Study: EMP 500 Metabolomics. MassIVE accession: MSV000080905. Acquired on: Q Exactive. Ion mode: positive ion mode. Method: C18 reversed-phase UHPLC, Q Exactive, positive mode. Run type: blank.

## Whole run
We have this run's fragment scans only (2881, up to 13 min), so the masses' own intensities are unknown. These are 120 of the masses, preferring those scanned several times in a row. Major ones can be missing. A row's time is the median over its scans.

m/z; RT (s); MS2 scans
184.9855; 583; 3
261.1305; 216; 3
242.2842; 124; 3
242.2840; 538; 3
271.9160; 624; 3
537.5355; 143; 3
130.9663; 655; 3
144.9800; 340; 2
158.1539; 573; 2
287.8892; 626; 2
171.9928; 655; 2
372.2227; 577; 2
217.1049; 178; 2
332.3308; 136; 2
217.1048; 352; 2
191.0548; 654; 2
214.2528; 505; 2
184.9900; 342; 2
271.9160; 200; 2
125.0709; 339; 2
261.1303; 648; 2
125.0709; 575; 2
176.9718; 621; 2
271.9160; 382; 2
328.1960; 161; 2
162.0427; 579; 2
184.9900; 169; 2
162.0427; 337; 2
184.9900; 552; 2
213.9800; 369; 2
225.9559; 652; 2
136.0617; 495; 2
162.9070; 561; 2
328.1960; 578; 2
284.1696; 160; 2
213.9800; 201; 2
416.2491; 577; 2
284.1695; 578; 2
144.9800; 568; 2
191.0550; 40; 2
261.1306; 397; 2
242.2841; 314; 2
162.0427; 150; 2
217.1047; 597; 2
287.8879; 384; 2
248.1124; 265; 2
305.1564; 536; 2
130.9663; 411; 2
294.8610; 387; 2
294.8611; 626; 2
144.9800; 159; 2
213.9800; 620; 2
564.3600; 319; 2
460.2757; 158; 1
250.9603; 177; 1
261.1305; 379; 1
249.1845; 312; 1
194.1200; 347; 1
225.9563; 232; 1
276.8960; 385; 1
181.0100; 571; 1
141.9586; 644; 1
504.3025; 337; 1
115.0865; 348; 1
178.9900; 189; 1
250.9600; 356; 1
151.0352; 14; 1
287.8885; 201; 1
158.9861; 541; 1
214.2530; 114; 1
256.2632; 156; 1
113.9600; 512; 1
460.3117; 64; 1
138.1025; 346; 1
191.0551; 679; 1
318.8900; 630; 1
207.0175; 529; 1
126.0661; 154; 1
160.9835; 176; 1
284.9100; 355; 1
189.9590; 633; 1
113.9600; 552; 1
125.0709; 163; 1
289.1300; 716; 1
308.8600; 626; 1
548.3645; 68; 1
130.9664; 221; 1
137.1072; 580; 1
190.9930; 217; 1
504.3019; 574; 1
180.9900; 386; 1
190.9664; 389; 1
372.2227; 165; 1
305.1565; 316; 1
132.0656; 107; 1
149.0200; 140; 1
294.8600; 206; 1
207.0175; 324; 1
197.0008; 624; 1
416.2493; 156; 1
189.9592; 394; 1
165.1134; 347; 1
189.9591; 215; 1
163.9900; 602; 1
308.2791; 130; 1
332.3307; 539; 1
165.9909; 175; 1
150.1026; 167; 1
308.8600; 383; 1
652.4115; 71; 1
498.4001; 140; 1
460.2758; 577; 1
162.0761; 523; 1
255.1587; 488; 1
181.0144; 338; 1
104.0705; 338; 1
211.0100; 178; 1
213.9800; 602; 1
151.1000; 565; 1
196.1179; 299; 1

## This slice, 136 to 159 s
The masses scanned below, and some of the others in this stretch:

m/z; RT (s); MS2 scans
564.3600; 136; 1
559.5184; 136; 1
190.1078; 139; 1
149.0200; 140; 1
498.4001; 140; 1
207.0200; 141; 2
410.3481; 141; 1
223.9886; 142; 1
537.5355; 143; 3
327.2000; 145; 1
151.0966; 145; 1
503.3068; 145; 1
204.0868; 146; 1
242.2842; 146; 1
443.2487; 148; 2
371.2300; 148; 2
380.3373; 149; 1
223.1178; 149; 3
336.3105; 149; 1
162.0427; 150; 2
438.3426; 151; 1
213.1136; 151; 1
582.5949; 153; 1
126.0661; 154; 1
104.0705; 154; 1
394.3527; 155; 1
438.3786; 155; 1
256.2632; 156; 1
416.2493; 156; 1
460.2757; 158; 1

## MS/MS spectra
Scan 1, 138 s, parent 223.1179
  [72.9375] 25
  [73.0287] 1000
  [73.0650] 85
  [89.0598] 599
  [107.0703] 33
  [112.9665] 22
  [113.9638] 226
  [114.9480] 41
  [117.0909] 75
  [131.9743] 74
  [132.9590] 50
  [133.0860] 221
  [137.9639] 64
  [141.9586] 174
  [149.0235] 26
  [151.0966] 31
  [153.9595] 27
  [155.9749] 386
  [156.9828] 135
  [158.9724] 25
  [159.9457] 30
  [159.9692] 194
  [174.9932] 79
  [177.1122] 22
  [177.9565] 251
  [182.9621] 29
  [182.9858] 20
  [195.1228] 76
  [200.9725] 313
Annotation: Likely 2-[2-[2-(2-hydroxyethoxy)ethoxy]ethoxy]ethyl formate, O=COCCOCCOCCOCCO (C9H18O6, [M+H]+). Estimated probability 0.77. Likely class: Carboxylic acids and derivatives.
Annotated peaks: m/z 73.0287 C3H5O2+ (loss of C6H14O4); m/z 73.0650 C4H9O+ (loss of C5H10O5); m/z 89.0598 C4H9O2+ (*CCOCCO); m/z 117.0909 C6H13O2+ (loss of C3H6O4); m/z 195.1228 C8H19O5+ (loss of CO)
Candidates for C9H18O6 [M+H]+, with the chance of each: 2-[2-[2-(2-hydroxyethoxy)ethoxy]ethoxy]ethyl formate, O=COCCOCCOCCOCCO: 0.77; none of these: 0.23

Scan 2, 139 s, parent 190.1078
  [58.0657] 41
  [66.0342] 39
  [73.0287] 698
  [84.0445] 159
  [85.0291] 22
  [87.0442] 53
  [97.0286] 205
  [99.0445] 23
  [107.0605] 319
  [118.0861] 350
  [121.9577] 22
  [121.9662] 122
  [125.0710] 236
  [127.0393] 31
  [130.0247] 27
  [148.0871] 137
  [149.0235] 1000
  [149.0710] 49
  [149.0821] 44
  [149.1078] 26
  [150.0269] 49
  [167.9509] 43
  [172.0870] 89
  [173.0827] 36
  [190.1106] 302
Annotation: Ion formula probably C9H12N5+. The call may need more than this one scan.

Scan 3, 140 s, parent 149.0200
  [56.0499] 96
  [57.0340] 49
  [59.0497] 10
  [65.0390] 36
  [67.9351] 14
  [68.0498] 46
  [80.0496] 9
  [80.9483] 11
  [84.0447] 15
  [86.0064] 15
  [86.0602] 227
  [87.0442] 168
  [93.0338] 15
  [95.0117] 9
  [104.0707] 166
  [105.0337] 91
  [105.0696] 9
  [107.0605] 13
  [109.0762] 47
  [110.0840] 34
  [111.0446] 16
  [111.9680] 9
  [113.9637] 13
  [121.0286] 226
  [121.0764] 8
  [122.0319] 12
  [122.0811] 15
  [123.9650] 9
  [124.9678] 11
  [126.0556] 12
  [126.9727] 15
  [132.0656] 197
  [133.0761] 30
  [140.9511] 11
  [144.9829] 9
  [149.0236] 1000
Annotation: Low-mass fragments fit 93.0338 C6H5O+, 65.0390 C5H5+, 57.0340 C3H5O+.

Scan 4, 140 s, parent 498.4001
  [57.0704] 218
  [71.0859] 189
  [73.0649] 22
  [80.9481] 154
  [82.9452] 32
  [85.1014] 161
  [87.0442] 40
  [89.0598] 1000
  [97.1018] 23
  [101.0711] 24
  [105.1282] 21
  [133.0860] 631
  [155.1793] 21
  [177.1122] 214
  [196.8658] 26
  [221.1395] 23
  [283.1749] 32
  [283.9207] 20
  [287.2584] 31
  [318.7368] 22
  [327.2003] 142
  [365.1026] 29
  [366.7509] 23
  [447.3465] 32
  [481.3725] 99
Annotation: Ion C25H56NO8+, likely [M+NH4]+ of C25H52O8; structure open. Estimated probability 0.99. Likely class: Organooxygen compounds.
Annotated peaks: m/z 57.0704 C4H9+; m/z 71.0859 C5H11+; m/z 85.1014 C6H13+; m/z 87.0442 C4H7O2+; m/z 89.0598 C4H9O2+; m/z 177.1122 C8H17O4+; m/z 327.2003 C14H31O8+ (loss of C11H25N); m/z 481.3725 C25H53O8+ (loss of NH3)

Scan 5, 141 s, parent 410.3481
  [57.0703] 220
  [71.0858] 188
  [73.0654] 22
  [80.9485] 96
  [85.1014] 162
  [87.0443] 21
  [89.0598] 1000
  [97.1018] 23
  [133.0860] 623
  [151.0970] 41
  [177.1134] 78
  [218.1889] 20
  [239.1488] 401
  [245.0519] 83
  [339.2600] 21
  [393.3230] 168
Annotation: [M+NH4]+ of C21H44O6; a weak lead is 2-[2-[2-[2-(2-undecoxyethoxy)ethoxy]ethoxy]ethoxy]ethanol, CCCCCCCCCCCOCCOCCOCCOCCOCCO or something close to it. Estimated probability 0.53. Likely class: Organooxygen compounds.
Annotated peaks: m/z 57.0703 C4H9+; m/z 71.0858 C5H11+; m/z 85.1014 C6H13+; m/z 151.0970 C6H15O4+; m/z 239.1488 C10H23O6+ (loss of C11H25N); m/z 393.3230 C21H45O6+ (loss of NH3)
Candidates for C21H44O6 [M+NH4]+, with the chance of each: 2-[2-[2-[2-(2-undecoxyethoxy)ethoxy]ethoxy]ethoxy]ethanol, CCCCCCCCCCCOCCOCCOCCOCCOCCO: 0.35; CC(C)CCCCCCCCOCCOCCOCCOCCOCCO: 0.06; CCCCCCCC(C)CCOCCOCCOCCOCCOCCO: 0.05; CCC(C)CCCCCCCOCCOCCOCCOCCOCCO: 0.05; none of these: 0.49

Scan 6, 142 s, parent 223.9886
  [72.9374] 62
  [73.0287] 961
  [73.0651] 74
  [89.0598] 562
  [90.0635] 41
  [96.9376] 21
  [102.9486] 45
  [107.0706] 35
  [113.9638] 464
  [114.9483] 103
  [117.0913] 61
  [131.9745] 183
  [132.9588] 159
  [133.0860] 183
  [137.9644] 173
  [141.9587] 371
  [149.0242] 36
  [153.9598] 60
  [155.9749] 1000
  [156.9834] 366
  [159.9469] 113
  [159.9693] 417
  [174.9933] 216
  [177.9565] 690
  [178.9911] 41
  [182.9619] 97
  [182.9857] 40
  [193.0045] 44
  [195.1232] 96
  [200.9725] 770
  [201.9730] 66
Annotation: Reads as inorganic or metal-containing ion. Estimated probability 0.80.

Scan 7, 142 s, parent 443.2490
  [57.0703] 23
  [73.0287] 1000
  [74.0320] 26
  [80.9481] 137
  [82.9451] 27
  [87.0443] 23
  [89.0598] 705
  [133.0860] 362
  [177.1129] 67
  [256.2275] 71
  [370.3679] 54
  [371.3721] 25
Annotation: Ion C19H39O11+, likely [M+H]+ of C19H38O11; structure open. Estimated probability 0.75.
Annotated peaks: m/z 73.0287 C3H5O2+; m/z 89.0598 C4H9O2+; m/z 177.1129 C8H17O4+
Candidates for C19H38O11 [M+H]+, with the chance of each: O=COCCOCCOCCOCCOCCOCCOCCOCCOCCO (in silico): 0.17; O=C(O)CCOCCOCCOCCOCCOCCOCCOCCOCCO: 0.05; none of these: 0.78

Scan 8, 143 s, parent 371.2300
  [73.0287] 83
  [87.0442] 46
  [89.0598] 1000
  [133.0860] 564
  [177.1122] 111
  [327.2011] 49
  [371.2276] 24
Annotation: [M+H]+ of C16H34O9; best candidate, uncertain: Octaethylene glycol, OCCOCCOCCOCCOCCOCCOCCOCCO. Estimated probability 0.66.
Annotated peaks: m/z 73.0287 C3H5O2+; m/z 87.0442 C4H7O2+; m/z 89.0598 C4H9O2+; m/z 177.1122 C8H17O4+ (loss of C8H18O5); m/z 327.2011 C14H31O8+ (loss of C2H4O); m/z 371.2276 C16H35O9+ (precursor)
Candidates for C16H34O9 [M+H]+, with the chance of each: Octaethylene glycol, OCCOCCOCCOCCOCCOCCOCCOCCO: 0.66; none of these: 0.34

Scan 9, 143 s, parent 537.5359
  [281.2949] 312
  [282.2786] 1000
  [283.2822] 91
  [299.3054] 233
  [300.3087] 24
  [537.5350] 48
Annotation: Ion C34H69N2O2+, likely [M+H]+ of C34H68N2O2; structure open. Estimated probability 1.00. Likely class: Fatty Acyls.
Annotated peaks: m/z 281.2949 C18H37N2+; m/z 282.2786 C18H36NO+; m/z 299.3054 C18H39N2O+; m/z 537.5350 C34H69N2O2+ (precursor)
Candidates for C34H68N2O2 [M+H]+, with the chance of each: N-[2-(hexadecanoylamino)ethyl]hexadecanamide, CCCCCCCCCCCCCCCC(=O)NCCNC(=O)CCCCCCCCCCCCCCC: 0.52; none of these: 0.48

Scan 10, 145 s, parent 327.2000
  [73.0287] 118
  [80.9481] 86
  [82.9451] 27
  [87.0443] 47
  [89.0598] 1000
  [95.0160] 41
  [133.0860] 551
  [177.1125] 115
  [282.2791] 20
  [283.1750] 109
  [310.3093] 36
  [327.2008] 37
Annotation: Composition C14H31O8+; not identified further. Estimated probability 1.00. Likely class: Organooxygen compounds.
Annotated peaks: m/z 73.0287 C3H5O2+; m/z 87.0443 C4H7O2+; m/z 89.0598 C4H9O2+; m/z 177.1125 C8H17O4+ (loss of C6H14O4); m/z 283.1750 C12H27O7+ (loss of C2H4O); m/z 327.2008 C14H31O8+ (precursor)

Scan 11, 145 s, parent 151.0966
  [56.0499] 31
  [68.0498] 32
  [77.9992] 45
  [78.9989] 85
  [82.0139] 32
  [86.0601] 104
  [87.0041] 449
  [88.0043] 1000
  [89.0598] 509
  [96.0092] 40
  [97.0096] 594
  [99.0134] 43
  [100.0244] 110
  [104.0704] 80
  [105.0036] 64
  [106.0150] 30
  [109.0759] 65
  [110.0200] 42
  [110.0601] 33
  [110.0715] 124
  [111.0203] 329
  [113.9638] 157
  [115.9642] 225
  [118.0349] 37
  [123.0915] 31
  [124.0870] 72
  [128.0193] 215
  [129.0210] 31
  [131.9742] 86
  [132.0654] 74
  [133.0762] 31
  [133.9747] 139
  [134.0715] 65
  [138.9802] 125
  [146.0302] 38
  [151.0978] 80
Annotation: Composition C6H15O4+; not identified further. Some main peaks are unassigned, so the spectrum may be mixed.

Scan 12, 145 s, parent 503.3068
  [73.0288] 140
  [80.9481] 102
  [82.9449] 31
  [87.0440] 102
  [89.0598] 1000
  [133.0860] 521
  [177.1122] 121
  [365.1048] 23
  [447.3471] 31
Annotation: Formula C22H46O12, ion [M+H]+. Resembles undecaethylene glycol (OCCOCCOCCOCCOCCOCCOCCOCCOCCOCCOCCO) but not peak for peak; possibly an isomer.
Annotated peaks: m/z 87.0440 C4H7O2+; m/z 89.0598 C4H9O2+; m/z 177.1122 C8H17O4+

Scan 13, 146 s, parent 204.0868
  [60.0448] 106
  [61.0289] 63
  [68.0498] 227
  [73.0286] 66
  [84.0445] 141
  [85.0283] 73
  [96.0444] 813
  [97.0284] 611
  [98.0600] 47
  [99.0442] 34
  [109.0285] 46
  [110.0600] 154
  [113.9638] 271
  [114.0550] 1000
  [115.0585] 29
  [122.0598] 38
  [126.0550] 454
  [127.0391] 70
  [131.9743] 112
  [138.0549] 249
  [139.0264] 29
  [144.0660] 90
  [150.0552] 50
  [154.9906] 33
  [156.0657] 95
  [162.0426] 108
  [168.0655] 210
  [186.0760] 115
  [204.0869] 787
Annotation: Composition C8H14NO5+; not identified further. Estimated probability 1.00.
Annotated peaks: m/z 60.0448 C2H6NO+ (loss of C6H8O4); m/z 61.0289 C2H5O2+ (loss of C6H9NO3); m/z 68.0498 C4H6N+ (loss of C4H8O5); m/z 73.0286 C3H5O2+ (loss of C5H9NO3); m/z 84.0445 C4H6NO+ (loss of C4H8O4); m/z 85.0283 C4H5O2+ (loss of C4H9NO3); m/z 96.0444 C5H6NO+ (loss of C3H8O4); m/z 97.0284 C5H5O2+ (loss of C3H9NO3); m/z 98.0600 C5H8NO+ (loss of C3H6O4); m/z 109.0285 C6H5O2+; m/z 110.0600 C6H8NO+ (loss of C2H6O4); m/z 114.0550 C5H8NO2+ (loss of C3H6O3); m/z 126.0550 C6H8NO2+ (loss of C2H6O3); m/z 127.0391 C6H7O3+ (loss of C2H7NO2); m/z 138.0549 C7H8NO2+; m/z 144.0660 C6H10NO3+ (loss of C2H4O2); m/z 150.0552 C8H8NO2+ (loss of 3 H2O); m/z 156.0657 C7H10NO3+ (loss of CH4O2); m/z 168.0655 C8H10NO3+ (loss of 2 H2O); m/z 186.0760 C8H12NO4+ (loss of H2O); m/z 204.0869 C8H14NO5+ (precursor)

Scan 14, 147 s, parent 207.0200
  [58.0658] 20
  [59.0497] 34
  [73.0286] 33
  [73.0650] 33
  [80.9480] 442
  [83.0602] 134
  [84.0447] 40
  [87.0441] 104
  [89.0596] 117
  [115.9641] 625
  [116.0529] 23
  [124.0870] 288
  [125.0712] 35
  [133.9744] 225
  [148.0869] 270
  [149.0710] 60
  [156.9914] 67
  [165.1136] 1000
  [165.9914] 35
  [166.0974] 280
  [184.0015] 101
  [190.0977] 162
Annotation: Unknown.

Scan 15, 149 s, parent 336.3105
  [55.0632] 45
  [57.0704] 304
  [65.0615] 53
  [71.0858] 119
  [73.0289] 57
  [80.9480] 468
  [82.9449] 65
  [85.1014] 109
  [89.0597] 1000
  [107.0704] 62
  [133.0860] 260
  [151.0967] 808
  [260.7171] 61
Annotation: Triethylene Glycol Monododecyl Ether, CCCCCCCCCCCCOCCOCCOCCO or a close isomer (C18H38O4, [M+NH4]+). Estimated probability 0.92.
Annotated peaks: m/z 57.0704 C4H9+; m/z 71.0858 C5H11+; m/z 73.0289 C3H5O2+; m/z 85.1014 C6H13+; m/z 107.0704 C4H11O3+; m/z 151.0967 C6H15O4+ (loss of C12H27N)
Candidates for C18H38O4 [M+NH4]+, with the chance of each: Triethylene Glycol Monododecyl Ether, CCCCCCCCCCCCOCCOCCOCCO: 0.38; 2-[2-(2-dodecan-2-yloxyethoxy)ethoxy]ethanol, CCCCCCCCCCC(C)OCCOCCOCCO: 0.05; 2-[2-(2-dodecan-3-yloxyethoxy)ethoxy]ethanol, CCCCCCCCCC(CC)OCCOCCOCCO: 0.04; none of these: 0.53

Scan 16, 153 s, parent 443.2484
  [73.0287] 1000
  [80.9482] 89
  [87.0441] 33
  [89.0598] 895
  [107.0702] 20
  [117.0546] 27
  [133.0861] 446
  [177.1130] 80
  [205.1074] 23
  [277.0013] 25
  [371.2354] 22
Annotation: Ion C19H39O11+, likely [M+H]+ of C19H38O11; structure open. Estimated probability 0.76.
Annotated peaks: m/z 73.0287 C3H5O2+; m/z 89.0598 C4H9O2+; m/z 177.1130 C8H17O4+
Candidates for C19H38O11 [M+H]+, with the chance of each: O=COCCOCCOCCOCCOCCOCCOCCOCCOCCO (in silico): 0.17; O=C(O)CCOCCOCCOCCOCCOCCOCCOCCOCCO: 0.05; none of these: 0.78

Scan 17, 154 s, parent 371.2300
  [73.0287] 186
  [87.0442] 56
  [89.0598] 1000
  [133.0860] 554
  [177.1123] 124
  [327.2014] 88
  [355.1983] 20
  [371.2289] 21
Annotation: [M+H]+ of C16H34O9; best candidate, uncertain: Octaethylene glycol, OCCOCCOCCOCCOCCOCCOCCOCCO. Estimated probability 0.66.
Annotated peaks: m/z 73.0287 C3H5O2+; m/z 87.0442 C4H7O2+; m/z 89.0598 C4H9O2+; m/z 177.1123 C8H17O4+ (loss of C8H18O5); m/z 327.2014 C14H31O8+ (loss of C2H4O); m/z 371.2289 C16H35O9+ (precursor)
Candidates for C16H34O9 [M+H]+, with the chance of each: Octaethylene glycol, OCCOCCOCCOCCOCCOCCOCCOCCO: 0.66; none of these: 0.34

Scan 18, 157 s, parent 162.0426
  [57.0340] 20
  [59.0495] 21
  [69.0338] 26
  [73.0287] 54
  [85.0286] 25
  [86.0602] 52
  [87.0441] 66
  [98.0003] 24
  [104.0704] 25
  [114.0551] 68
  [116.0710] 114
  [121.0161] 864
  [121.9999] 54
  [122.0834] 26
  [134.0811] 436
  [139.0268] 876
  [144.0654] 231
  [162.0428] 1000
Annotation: Probably not a sample metabolite as such: calcium adduct ion, CaC2H10N4O2+. Estimated probability 0.67.

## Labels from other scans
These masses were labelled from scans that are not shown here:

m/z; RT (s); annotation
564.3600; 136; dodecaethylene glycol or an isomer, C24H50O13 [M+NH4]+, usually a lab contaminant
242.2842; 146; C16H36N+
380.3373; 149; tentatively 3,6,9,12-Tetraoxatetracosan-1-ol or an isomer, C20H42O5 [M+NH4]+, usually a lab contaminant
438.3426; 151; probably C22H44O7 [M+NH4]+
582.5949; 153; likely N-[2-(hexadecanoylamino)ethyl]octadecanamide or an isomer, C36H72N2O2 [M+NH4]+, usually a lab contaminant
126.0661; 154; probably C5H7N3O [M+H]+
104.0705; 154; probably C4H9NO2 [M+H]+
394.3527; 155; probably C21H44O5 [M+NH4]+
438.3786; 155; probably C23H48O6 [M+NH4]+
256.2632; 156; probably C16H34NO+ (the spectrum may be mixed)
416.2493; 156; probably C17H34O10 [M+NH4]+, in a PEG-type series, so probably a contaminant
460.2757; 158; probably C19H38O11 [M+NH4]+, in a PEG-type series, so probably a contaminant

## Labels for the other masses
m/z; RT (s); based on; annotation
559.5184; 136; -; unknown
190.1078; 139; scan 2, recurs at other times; tentatively C9H12N5+ (perhaps background, or a peak's tail)
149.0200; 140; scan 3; unknown
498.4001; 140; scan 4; probably C25H52O8 [M+NH4]+
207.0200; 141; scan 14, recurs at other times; unknown (perhaps background, or a peak's tail)
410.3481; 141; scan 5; tentatively 2-[2-[2-[2-(2-undecoxyethoxy)ethoxy]ethoxy]ethoxy]ethanol or an isomer, C21H44O6 [M+NH4]+, usually a lab contaminant
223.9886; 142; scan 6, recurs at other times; probably an inorganic or metal-containing ion (perhaps background, or a peak's tail)
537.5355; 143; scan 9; probably C34H68N2O2 [M+H]+
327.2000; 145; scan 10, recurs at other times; C14H31O8+ (perhaps background, or a peak's tail)
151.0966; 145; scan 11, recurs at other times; probably C6H15O4+ (the spectrum may be mixed) (perhaps background, or a peak's tail)
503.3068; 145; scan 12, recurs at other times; tentatively undecaethylene glycol or an isomer, C22H46O12 [M+H]+, usually a lab contaminant (perhaps background, or a peak's tail)
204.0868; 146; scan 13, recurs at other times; C8H14NO5+ (perhaps background, or a peak's tail)
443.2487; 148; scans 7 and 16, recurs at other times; probably C19H38O11 [M+H]+ (perhaps background, or a peak's tail)
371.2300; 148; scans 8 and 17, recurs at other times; tentatively Octaethylene glycol, C16H34O9 [M+H]+, usually a lab contaminant (perhaps background, or a peak's tail)
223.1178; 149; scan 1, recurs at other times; likely 2-[2-[2-(2-hydroxyethoxy)ethoxy]ethoxy]ethyl formate, C9H18O6 [M+H]+, usually a lab contaminant (perhaps background, or a peak's tail)
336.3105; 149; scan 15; Triethylene Glycol Monododecyl Ether or an isomer, C18H38O4 [M+NH4]+, usually a lab contaminant
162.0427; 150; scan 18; probably a calcium adduct ion
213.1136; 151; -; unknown